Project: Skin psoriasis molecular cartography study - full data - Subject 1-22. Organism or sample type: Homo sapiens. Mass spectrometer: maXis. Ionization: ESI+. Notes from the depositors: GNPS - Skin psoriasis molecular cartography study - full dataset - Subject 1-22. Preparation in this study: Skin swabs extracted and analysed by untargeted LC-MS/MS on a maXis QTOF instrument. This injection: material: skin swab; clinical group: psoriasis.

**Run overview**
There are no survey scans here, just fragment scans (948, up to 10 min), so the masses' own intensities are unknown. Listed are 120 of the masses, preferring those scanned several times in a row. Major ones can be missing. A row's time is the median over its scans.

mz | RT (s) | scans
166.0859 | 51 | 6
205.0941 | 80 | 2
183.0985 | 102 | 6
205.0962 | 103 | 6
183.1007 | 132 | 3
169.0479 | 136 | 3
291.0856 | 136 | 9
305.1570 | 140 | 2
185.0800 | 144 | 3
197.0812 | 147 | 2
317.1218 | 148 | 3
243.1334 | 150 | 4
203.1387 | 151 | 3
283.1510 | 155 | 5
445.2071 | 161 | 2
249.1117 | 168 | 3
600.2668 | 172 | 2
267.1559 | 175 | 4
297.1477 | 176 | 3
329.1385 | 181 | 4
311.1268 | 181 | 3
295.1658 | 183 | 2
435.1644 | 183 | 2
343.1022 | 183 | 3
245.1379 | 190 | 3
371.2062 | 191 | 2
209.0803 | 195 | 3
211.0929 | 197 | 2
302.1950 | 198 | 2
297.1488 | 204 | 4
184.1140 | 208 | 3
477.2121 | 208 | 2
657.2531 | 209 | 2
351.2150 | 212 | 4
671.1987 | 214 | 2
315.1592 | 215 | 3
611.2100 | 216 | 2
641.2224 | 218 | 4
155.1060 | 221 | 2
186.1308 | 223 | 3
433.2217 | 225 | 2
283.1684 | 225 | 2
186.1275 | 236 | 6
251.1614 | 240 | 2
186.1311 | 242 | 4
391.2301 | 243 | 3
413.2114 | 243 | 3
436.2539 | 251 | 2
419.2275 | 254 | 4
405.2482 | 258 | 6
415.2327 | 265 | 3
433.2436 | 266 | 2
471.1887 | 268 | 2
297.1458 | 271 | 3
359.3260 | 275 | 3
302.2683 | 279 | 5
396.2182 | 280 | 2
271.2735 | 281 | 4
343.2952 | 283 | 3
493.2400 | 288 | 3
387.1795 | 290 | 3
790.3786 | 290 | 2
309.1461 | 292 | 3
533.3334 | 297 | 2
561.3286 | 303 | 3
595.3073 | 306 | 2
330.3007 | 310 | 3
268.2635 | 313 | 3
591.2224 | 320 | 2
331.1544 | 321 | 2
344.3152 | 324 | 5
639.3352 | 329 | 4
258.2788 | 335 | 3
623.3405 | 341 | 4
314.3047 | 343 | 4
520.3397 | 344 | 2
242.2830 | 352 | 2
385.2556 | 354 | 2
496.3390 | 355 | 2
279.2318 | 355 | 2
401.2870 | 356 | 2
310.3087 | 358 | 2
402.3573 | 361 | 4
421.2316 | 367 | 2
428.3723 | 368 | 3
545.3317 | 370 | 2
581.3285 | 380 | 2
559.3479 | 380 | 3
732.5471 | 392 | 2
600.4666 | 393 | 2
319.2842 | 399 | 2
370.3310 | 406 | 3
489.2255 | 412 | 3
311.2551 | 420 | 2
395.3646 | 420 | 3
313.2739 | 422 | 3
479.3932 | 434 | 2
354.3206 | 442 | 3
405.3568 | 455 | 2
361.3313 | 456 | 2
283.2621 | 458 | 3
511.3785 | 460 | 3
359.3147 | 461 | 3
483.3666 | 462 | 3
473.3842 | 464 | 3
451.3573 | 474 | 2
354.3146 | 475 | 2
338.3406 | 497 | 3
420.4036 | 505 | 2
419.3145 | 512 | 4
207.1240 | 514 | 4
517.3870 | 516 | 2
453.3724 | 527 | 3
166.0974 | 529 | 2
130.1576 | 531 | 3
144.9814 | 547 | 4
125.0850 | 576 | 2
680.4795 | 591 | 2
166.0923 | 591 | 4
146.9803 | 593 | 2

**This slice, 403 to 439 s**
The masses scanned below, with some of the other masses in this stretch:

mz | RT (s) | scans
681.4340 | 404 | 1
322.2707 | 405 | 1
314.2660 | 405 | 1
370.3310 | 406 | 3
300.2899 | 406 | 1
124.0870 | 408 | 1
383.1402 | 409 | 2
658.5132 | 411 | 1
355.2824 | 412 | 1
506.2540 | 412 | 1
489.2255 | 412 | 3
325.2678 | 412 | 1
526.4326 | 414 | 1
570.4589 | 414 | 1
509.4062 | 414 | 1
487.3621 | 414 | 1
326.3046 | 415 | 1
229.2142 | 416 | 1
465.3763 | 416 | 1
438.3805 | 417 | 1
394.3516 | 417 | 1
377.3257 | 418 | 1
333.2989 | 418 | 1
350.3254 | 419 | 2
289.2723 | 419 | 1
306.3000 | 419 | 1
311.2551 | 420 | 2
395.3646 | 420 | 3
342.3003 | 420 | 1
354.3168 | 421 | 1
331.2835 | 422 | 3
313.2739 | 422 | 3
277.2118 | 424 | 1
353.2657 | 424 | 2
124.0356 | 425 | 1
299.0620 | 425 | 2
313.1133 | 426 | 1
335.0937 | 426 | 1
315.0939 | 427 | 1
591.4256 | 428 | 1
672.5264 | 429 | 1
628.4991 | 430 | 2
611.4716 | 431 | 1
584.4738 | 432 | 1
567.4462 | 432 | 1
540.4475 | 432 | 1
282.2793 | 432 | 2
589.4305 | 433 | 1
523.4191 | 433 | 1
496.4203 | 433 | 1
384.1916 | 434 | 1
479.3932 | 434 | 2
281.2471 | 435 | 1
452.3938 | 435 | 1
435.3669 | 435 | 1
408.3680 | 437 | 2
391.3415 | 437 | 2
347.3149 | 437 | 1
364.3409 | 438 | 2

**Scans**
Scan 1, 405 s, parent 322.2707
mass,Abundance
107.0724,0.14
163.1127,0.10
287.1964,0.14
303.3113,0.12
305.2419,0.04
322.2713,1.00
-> The ion is C18H37NNaO2+. Another ion of the same compound would help confirm this.

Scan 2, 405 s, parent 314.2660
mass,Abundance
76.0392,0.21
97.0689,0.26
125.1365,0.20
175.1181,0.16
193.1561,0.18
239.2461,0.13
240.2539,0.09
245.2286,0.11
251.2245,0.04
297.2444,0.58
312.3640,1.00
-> Best ion formula, uncertain: C18H36NO3+. This scan alone may not settle the call.

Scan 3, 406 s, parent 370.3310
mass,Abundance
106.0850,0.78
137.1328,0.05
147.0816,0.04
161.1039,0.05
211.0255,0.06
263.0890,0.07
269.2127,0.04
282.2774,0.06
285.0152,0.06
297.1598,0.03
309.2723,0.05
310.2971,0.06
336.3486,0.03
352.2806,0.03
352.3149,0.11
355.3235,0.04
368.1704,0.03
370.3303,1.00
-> The ion is C22H44NO3+.
Assigned peaks: 106.0850 C4H12NO2+; 137.1328 C10H17+; 269.2127 C16H29O3+; 282.2774 C18H36NO+ (loss of C4H8O2); 370.3303 precursor

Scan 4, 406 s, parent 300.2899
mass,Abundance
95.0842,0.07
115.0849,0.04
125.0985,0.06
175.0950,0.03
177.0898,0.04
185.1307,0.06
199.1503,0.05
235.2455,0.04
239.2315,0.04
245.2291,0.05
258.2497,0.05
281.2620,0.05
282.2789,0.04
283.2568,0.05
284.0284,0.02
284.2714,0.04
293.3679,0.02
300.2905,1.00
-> The ion is C18H38NO2+.

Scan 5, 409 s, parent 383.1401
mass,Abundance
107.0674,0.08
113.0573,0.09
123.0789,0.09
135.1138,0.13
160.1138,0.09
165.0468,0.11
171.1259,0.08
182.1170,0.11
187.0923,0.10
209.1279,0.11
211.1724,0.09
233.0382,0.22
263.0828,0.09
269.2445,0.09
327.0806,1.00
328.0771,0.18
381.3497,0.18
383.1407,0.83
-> Best ion formula, uncertain: C22H24O4P+. This scan alone may not settle the call.

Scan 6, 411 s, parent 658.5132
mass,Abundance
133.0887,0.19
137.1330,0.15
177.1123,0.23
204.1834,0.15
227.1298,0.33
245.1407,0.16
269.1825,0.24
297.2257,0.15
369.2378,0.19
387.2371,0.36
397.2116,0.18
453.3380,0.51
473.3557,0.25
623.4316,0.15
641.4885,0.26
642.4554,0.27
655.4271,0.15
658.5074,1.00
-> Best ion formula, uncertain: C33H72NO11+. This scan alone may not settle the call.

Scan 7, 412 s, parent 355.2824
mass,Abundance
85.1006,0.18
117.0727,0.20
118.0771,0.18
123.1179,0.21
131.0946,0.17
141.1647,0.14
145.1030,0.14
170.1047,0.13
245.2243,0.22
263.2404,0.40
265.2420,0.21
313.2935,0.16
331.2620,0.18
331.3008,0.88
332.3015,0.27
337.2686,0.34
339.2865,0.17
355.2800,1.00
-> Low-mass fragments fit 141.1647 C10H21+, 85.1006 C6H13+.

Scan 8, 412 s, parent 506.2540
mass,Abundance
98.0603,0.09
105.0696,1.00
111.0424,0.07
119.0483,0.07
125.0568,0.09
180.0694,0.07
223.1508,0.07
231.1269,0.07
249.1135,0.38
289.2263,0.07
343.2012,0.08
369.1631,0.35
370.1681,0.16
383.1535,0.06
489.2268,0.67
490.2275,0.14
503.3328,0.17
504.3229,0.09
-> Ion C30H36NO6+, likely [M+NH4]+ of C30H32O6; structure open. This scan alone may not settle the call.
Chance of each structure for C30H32O6 [M+NH4]+: Cc1ccc(C2OCC(C3OC(c4ccc(C)cc4)OC4COC(c5ccc(C)cc5)OC43)O2)cc1, p=18%; other, p=82%
Assigned peaks: 105.0696 C8H9+; 119.0483 C8H7O+; 249.1135 C14H17O4+; 489.2268 C30H33O6+ (loss of NH3)

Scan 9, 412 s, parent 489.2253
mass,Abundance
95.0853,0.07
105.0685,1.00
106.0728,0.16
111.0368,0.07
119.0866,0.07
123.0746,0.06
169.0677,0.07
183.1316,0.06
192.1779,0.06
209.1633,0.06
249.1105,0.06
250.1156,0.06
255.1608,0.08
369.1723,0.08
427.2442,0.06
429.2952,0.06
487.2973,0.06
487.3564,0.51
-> Elutes with scan 8, and together they fit one molecule, C30H32O6, as [M+NH4]+ there and [M+H]+ here. That would make the ion C30H33O6+.
Assigned peaks: 95.0853 C7H11+; 105.0685 C8H9+; 119.0866 C9H11+; 249.1105 C14H17O4+

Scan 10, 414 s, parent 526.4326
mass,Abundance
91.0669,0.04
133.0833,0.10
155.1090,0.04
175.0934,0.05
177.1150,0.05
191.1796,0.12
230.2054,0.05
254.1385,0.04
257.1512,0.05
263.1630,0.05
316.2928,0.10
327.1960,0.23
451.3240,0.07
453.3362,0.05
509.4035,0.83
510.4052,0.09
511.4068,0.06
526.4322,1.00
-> Ion C27H60NO8+, likely [M+NH4]+ of C27H56O8; structure open. Likely class: Organooxygen compounds. This scan alone may not settle the call.
Chance of each structure for C27H56O8 [M+NH4]+: CCCCCCCCCCCCCOCCOCCOCCOCCOCCOCCOCCO, p=18%; CC(C)CCCCCCCCCCOCCOCCOCCOCCOCCOCCOCCO, p=13%; other, p=69%
Assigned peaks: 191.1796 C14H23+; 263.1630 C16H23O3+; 509.4035 C27H57O8+ (loss of NH3); 526.4322 precursor

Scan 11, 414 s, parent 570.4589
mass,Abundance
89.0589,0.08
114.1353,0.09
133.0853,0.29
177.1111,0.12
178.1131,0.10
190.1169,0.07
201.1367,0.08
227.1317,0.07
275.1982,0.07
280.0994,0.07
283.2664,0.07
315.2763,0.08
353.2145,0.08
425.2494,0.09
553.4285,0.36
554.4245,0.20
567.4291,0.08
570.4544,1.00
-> The ion is C29H64NO9+. This scan alone may not settle the call.

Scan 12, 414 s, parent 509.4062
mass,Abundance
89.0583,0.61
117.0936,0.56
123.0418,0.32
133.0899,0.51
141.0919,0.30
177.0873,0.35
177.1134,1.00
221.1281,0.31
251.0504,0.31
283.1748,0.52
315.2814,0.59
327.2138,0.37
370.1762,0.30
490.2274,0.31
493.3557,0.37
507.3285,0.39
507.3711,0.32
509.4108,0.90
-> Appears at about the same time as scan 10, and the two masses fit one molecule, C27H56O8, as [M+NH4]+ there and [M+H]+ here. Without that clue: Low-mass fragments fit 141.0919 C8H13O2+, 89.0583 C4H9O2+.

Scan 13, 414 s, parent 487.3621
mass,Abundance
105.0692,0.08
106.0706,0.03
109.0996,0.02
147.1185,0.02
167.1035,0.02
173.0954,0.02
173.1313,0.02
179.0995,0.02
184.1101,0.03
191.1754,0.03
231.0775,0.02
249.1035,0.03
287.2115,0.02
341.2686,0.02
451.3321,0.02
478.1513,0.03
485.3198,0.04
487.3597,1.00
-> Best ion formula, uncertain: C25H52NaO7+. Another ion of the same compound would help confirm this.

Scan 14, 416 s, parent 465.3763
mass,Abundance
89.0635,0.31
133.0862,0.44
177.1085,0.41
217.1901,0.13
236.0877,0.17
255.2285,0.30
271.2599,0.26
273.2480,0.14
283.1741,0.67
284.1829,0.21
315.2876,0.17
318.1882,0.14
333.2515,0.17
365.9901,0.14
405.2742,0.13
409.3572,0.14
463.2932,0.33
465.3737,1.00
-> Best ion formula, uncertain: C25H53O7+. Much of the strong signal is not assigned to this ion.

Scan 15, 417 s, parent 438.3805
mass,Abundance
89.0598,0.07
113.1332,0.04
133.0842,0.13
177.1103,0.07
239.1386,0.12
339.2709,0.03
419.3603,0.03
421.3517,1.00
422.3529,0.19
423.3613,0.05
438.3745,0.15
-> Ion C23H52NO6+, likely [M+NH4]+ of C23H48O6; structure open. This scan alone may not settle the call.
Chance of each structure for C23H48O6 [M+NH4]+: 2-[2-[2-[2-(2-tridecoxyethoxy)ethoxy]ethoxy]ethoxy]ethanol, CCCCCCCCCCCCCOCCOCCOCCOCCOCCO, p=10%; CC(C)CCCCCCCCCCOCCOCCOCCOCCOCCO, p=3%; other, p=87%
Assigned peaks: 421.3517 C23H49O6+ (loss of NH3); 438.3745 precursor

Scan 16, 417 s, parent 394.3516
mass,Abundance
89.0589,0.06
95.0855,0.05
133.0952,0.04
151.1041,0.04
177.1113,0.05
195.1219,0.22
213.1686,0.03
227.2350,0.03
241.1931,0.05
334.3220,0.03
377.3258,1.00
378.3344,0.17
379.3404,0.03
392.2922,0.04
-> Ion C21H48NO5+, likely [M+NH4]+ of C21H44O5; structure open. This scan alone may not settle the call.
Chance of each structure for C21H44O5 [M+NH4]+: 2-[2-[2-(2-tridecoxyethoxy)ethoxy]ethoxy]ethanol, CCCCCCCCCCCCCOCCOCCOCCOCCO, p=21%; 2-[2-[2-[2-(11-methyldodecoxy)ethoxy]ethoxy]ethoxy]ethanol, CC(C)CCCCCCCCCCOCCOCCOCCOCCO, p=9%; CCCCCCCCCC(C)CCOCCOCCOCCOCCO (in silico), p=3%; other, p=67%
Assigned peaks: 95.0855 C7H11+; 195.1219 C8H19O5+; 377.3258 C21H45O5+ (loss of NH3)

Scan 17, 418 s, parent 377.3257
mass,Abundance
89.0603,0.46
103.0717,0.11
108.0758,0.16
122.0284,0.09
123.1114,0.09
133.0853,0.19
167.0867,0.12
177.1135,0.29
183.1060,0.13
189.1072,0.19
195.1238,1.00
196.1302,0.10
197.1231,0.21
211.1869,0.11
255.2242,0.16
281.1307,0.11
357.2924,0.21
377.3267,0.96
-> Comes out with scan 16, and the two masses fit one molecule, C21H44O5, as [M+NH4]+ there and [M+H]+ here. So this ion is probably C21H45O5+.

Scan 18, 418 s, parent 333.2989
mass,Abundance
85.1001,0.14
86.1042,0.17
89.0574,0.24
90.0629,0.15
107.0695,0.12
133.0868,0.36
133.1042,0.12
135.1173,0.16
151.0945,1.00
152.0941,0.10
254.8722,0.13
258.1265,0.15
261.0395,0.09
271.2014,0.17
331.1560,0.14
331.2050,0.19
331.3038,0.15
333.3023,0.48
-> Ion C19H41O4+, likely [M+H]+ of C19H40O4; structure open. Much of the strong signal is not assigned to this ion.

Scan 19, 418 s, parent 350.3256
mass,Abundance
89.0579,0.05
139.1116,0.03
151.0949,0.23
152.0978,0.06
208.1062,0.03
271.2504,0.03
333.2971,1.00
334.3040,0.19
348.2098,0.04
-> Comes out with scan 18, and together they fit one molecule, C19H40O4, as [M+H]+ there and [M+NH4]+ here. Tentatively 2-[2-(2-tridecoxyethoxy)ethoxy]ethanol, CCCCCCCCCCCCCOCCOCCOCCO or a related isomer (C19H40O4, [M+NH4]+). This scan alone may not settle the call.
Assigned peaks: 333.2971 C19H41O4+ (loss of NH3)

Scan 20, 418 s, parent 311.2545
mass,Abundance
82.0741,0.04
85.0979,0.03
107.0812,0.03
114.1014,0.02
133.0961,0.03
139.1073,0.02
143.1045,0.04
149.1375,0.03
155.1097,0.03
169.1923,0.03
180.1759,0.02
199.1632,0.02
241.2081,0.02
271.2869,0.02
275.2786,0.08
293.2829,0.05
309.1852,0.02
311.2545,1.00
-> Best ion formula, uncertain: C17H36NaO3+. Another ion of the same compound would help confirm this.

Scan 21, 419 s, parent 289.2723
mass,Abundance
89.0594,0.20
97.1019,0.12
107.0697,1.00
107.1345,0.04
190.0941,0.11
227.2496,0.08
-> Ion C17H37O3+, likely [M+H]+ of C17H36O3; structure open.
Chance of each structure for C17H36O3 [M+H]+: 2-(2-tridecoxyethoxy)ethanol, CCCCCCCCCCCCCOCCOCCO, p=23%; other, p=77%
Assigned peaks: 97.1019 C7H13+; 107.0697 C4H11O3+

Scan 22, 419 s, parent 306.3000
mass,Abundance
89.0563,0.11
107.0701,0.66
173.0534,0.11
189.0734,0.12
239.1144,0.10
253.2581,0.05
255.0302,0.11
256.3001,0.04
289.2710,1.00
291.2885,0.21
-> Elutes with scan 21, and the two masses fit one molecule, C17H36O3, as [M+H]+ there and [M+NH4]+ here. The ion is then C17H40NO3+.
Assigned peaks: 107.0701 C4H11O3+; 289.2710 C17H37O3+ (loss of NH3)

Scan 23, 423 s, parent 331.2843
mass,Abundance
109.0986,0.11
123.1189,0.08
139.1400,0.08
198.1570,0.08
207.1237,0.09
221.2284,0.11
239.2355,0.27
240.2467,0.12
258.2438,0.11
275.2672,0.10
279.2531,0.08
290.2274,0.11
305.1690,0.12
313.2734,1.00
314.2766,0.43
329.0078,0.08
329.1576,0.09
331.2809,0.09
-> Tentatively the lipid MG 16:0 (C19H38O4, [M+H]+).
Assigned peaks: 239.2355 C16H31O+ (loss of C3H8O3); 313.2734 C19H37O3+ (loss of H2O); 331.2809 precursor

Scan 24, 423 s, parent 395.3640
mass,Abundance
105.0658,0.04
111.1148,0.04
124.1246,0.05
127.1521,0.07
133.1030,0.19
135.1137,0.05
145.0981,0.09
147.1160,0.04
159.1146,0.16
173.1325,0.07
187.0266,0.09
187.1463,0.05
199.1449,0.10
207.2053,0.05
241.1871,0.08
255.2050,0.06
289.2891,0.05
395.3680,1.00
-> The ion is C29H47+. This scan alone may not settle the call.

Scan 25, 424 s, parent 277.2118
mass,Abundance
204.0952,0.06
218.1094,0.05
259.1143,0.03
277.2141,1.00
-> Best ion formula, uncertain: C16H30NaO2+. Another ion of the same compound would help confirm this.

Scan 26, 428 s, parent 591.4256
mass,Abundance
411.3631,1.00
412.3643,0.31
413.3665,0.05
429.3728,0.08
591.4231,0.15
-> Ion C35H59O7+, likely [M+H]+ of C35H58O7; structure open.
Chance of each structure for C35H58O7 [M+H]+: CCC(CCC(C)C1CCC2C3C(=O)C=C4CC(OC5OC(CO)C(O)C(O)C5O)CCC4(C)C3CCC12C)C(C)C, p=47%; other, p=53%
Assigned peaks: 411.3631 C29H47O+; 429.3728 C29H49O2+; 591.4231 precursor

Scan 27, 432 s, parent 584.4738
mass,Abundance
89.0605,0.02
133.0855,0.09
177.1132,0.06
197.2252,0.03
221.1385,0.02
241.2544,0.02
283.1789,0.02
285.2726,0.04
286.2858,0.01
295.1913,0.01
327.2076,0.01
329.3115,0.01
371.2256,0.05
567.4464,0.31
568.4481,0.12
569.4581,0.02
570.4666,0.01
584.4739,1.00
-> Ion C30H66NO9+, likely [M+NH4]+ of C30H62O9; structure open. Likely class: Organooxygen compounds.
Chance of each structure for C30H62O9 [M+NH4]+: CCCCCCCCCCCCCCOCCOCCOCCOCCOCCOCCOCCOCCO, p=51%; other, p=49%
Assigned peaks: 89.0605 C4H9O2+; 133.0855 C6H13O3+; 177.1132 C8H17O4+; 197.2252 C14H29+; 221.1385 C10H21O5+; 371.2256 C16H35O9+; 567.4464 C30H63O9+ (loss of NH3); 584.4739 precursor

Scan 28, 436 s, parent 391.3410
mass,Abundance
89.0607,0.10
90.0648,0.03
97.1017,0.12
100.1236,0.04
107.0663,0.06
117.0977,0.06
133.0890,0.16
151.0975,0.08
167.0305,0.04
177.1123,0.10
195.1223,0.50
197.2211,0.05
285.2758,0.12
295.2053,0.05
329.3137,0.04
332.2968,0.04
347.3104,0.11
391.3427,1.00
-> Ion C22H47O5+, likely [M+H]+ of C22H46O5; structure open. Likely class: Organooxygen compounds.
Chance of each structure for C22H46O5 [M+H]+: 2-[2-[2-(2-tetradecoxyethoxy)ethoxy]ethoxy]ethanol, CCCCCCCCCCCCCCOCCOCCOCCOCCO, p=32%; 2-[2-[2-(2-tetradecan-6-yloxyethoxy)ethoxy]ethoxy]ethanol, CCCCCCCCC(CCCCC)OCCOCCOCCOCCO, p=10%; 2-[2-[2-(2-tetradecan-7-yloxyethoxy)ethoxy]ethoxy]ethanol, CCCCCCCC(CCCCCC)OCCOCCOCCOCCO, p=8%; 1-[2-[2-[2-(2-hexoxyethoxy)ethoxy]ethoxy]ethoxy]octane, CCCCCCCCOCCOCCOCCOCCOCCCCCC, p=5%; 2-[2-[2-(2-tetradecan-4-yloxyethoxy)ethoxy]ethoxy]ethanol, CCCCCCCCCCC(CCC)OCCOCCOCCOCCO, p=4%; other, p=41%
Assigned peaks: 97.1017 C7H13+; 195.1223 C8H19O5+; 391.3427 precursor

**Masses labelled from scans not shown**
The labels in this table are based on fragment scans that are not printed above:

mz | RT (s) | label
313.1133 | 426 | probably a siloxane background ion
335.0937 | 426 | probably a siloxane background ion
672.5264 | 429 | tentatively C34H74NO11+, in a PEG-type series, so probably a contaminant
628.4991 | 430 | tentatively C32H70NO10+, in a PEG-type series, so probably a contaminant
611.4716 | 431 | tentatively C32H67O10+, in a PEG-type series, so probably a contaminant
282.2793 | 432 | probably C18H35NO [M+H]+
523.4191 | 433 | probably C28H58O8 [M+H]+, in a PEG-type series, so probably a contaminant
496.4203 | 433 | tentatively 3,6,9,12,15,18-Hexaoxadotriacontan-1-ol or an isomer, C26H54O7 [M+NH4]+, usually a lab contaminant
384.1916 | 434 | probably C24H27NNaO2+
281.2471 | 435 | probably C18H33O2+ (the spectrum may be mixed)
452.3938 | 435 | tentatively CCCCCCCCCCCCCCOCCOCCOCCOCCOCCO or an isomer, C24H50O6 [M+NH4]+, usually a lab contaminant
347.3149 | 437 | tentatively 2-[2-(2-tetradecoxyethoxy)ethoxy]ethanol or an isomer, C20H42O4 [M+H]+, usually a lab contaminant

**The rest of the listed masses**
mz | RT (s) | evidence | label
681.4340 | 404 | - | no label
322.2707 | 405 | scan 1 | probably C18H37NNaO2+
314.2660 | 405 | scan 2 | tentatively C18H36NO3+
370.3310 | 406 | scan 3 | C22H44NO3+
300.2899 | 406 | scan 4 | probably C18H38NO2+
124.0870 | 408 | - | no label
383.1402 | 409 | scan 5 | tentatively C22H24O4P+
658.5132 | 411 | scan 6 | tentatively C33H72NO11+
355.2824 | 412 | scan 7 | no label
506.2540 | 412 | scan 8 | probably C30H32O6 [M+NH4]+
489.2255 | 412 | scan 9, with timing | probably [M+H]+ of the molecule that gives 506.2540 (C30H32O6)
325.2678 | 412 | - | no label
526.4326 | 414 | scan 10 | probably C27H56O8 [M+NH4]+
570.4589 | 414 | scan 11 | probably C29H64NO9+
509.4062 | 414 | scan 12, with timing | probably [M+H]+ of the molecule that gives 526.4326 (C27H56O8)
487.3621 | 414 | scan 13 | tentatively C25H52NaO7+
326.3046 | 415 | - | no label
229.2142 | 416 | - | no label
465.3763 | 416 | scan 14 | tentatively C25H53O7+ (the spectrum may be mixed)
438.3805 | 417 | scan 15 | probably C23H48O6 [M+NH4]+
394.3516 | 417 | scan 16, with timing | probably [M+NH4]+ of the molecule that gives 377.3257 (C21H44O5)
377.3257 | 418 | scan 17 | probably C21H44O5 [M+H]+
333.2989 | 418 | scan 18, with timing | probably [M+H]+ of the molecule that gives 350.3254 (tentatively 2-[2-(2-tridecoxyethoxy)ethoxy]ethanol or an isomer), usually a lab contaminant
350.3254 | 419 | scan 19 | tentatively 2-[2-(2-tridecoxyethoxy)ethoxy]ethanol or an isomer, C19H40O4 [M+NH4]+, usually a lab contaminant
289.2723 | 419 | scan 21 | probably C17H36O3 [M+H]+
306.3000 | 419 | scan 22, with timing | probably [M+NH4]+ of the molecule that gives 289.2723 (C17H36O3)
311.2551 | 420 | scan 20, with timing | probably [M+Na]+ of the molecule that gives 289.2723 (C17H36O3)
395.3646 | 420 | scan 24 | probably C29H47+
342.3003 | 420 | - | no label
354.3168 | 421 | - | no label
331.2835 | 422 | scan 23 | tentatively MG 16:0, C19H38O4 [M+H]+
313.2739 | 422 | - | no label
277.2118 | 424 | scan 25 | tentatively C16H30NaO2+
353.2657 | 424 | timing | probably [M+Na]+ of the molecule that gives 331.2835 (tentatively MG 16:0)
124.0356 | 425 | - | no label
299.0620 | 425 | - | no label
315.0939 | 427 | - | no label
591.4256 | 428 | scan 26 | probably C35H58O7 [M+H]+
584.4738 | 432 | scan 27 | probably C30H62O9 [M+NH4]+, in a PEG-type series, so probably a contaminant
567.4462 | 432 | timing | probably [M+H]+ of the molecule that gives 584.4738 (C30H62O9), in a PEG-type series, so probably a contaminant
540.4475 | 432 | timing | probably [M+NH4]+ of the molecule that gives 523.4191 (C28H58O8), in a PEG-type series, so probably a contaminant
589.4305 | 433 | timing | probably [M+Na]+ of the molecule that gives 584.4738 (C30H62O9), in a PEG-type series, so probably a contaminant
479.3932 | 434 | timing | probably [M+H]+ of the molecule that gives 496.4203 (tentatively 3,6,9,12,15,18-Hexaoxadotriacontan-1-ol or an isomer), usually a lab contaminant
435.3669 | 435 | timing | probably [M+H]+ of the molecule that gives 452.3938 (tentatively CCCCCCCCCCCCCCOCCOCCOCCOCCOCCO or an isomer), usually a lab contaminant
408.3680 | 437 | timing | probably [M+NH4]+ of the molecule that gives 391.3415 (C22H46O5), in a PEG-type series, so probably a contaminant
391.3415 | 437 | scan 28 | probably C22H46O5 [M+H]+, in a PEG-type series, so probably a contaminant
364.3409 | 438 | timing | probably [M+NH4]+ of the molecule that gives 347.3149 (tentatively 2-[2-(2-tetradecoxyethoxy)ethoxy]ethanol or an isomer), usually a lab contaminant

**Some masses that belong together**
- At 412 s, 2 masses probably come from one molecule, C30H32O6: 506.2540 [M+NH4]+ and 489.2255 [M+H]+.
- At 414 s, 2 masses probably come from one molecule, C27H56O8: 526.4326 [M+NH4]+ and 509.4062 [M+H]+.
- At 418 s, 2 masses probably come from one molecule, C21H44O5: 377.3257 [M+H]+ and 394.3516 [M+NH4]+.
- At 419 s, 2 masses probably come from one molecule, tentatively 2-[2-(2-tridecoxyethoxy)ethoxy]ethanol or an isomer (C19H40O4), usually a lab contaminant: 350.3254 [M+NH4]+ and 333.2989 [M+H]+.
- At 419 s, 3 masses probably come from one molecule, C17H36O3: 289.2723 [M+H]+, 311.2551 [M+Na]+ and 306.3000 [M+NH4]+.
- At 422 s, 2 masses probably come from one molecule, tentatively MG 16:0 (C19H38O4): 331.2835 [M+H]+ and 353.2657 [M+Na]+.
- At 432 s, 3 masses probably come from one molecule, C30H62O9, in a PEG-type series, so probably a contaminant: 584.4738 [M+NH4]+, 567.4462 [M+H]+ and 589.4305 [M+Na]+.
- At 433 s, 2 masses probably come from one molecule, C28H58O8, in a PEG-type series, so probably a contaminant: 523.4191 [M+H]+ and 540.4475 [M+NH4]+.
- At 433 s, 2 masses probably come from one molecule, tentatively 3,6,9,12,15,18-Hexaoxadotriacontan-1-ol or an isomer (C26H54O7), usually a lab contaminant: 496.4203 [M+NH4]+ and 479.3932 [M+H]+.
- At 435 s, 2 masses probably come from one molecule, tentatively CCCCCCCCCCCCCCOCCOCCOCCOCCOCCO or an isomer (C24H50O6), usually a lab contaminant: 452.3938 [M+NH4]+ and 435.3669 [M+H]+.
- At 437 s, 2 masses probably come from one molecule, C22H46O5, in a PEG-type series, so probably a contaminant: 391.3415 [M+H]+ and 408.3680 [M+NH4]+.
- At 437 s, 2 masses probably come from one molecule, tentatively 2-[2-(2-tetradecoxyethoxy)ethoxy]ethanol or an isomer (C20H42O4), usually a lab contaminant: 347.3149 [M+H]+ and 364.3409 [M+NH4]+.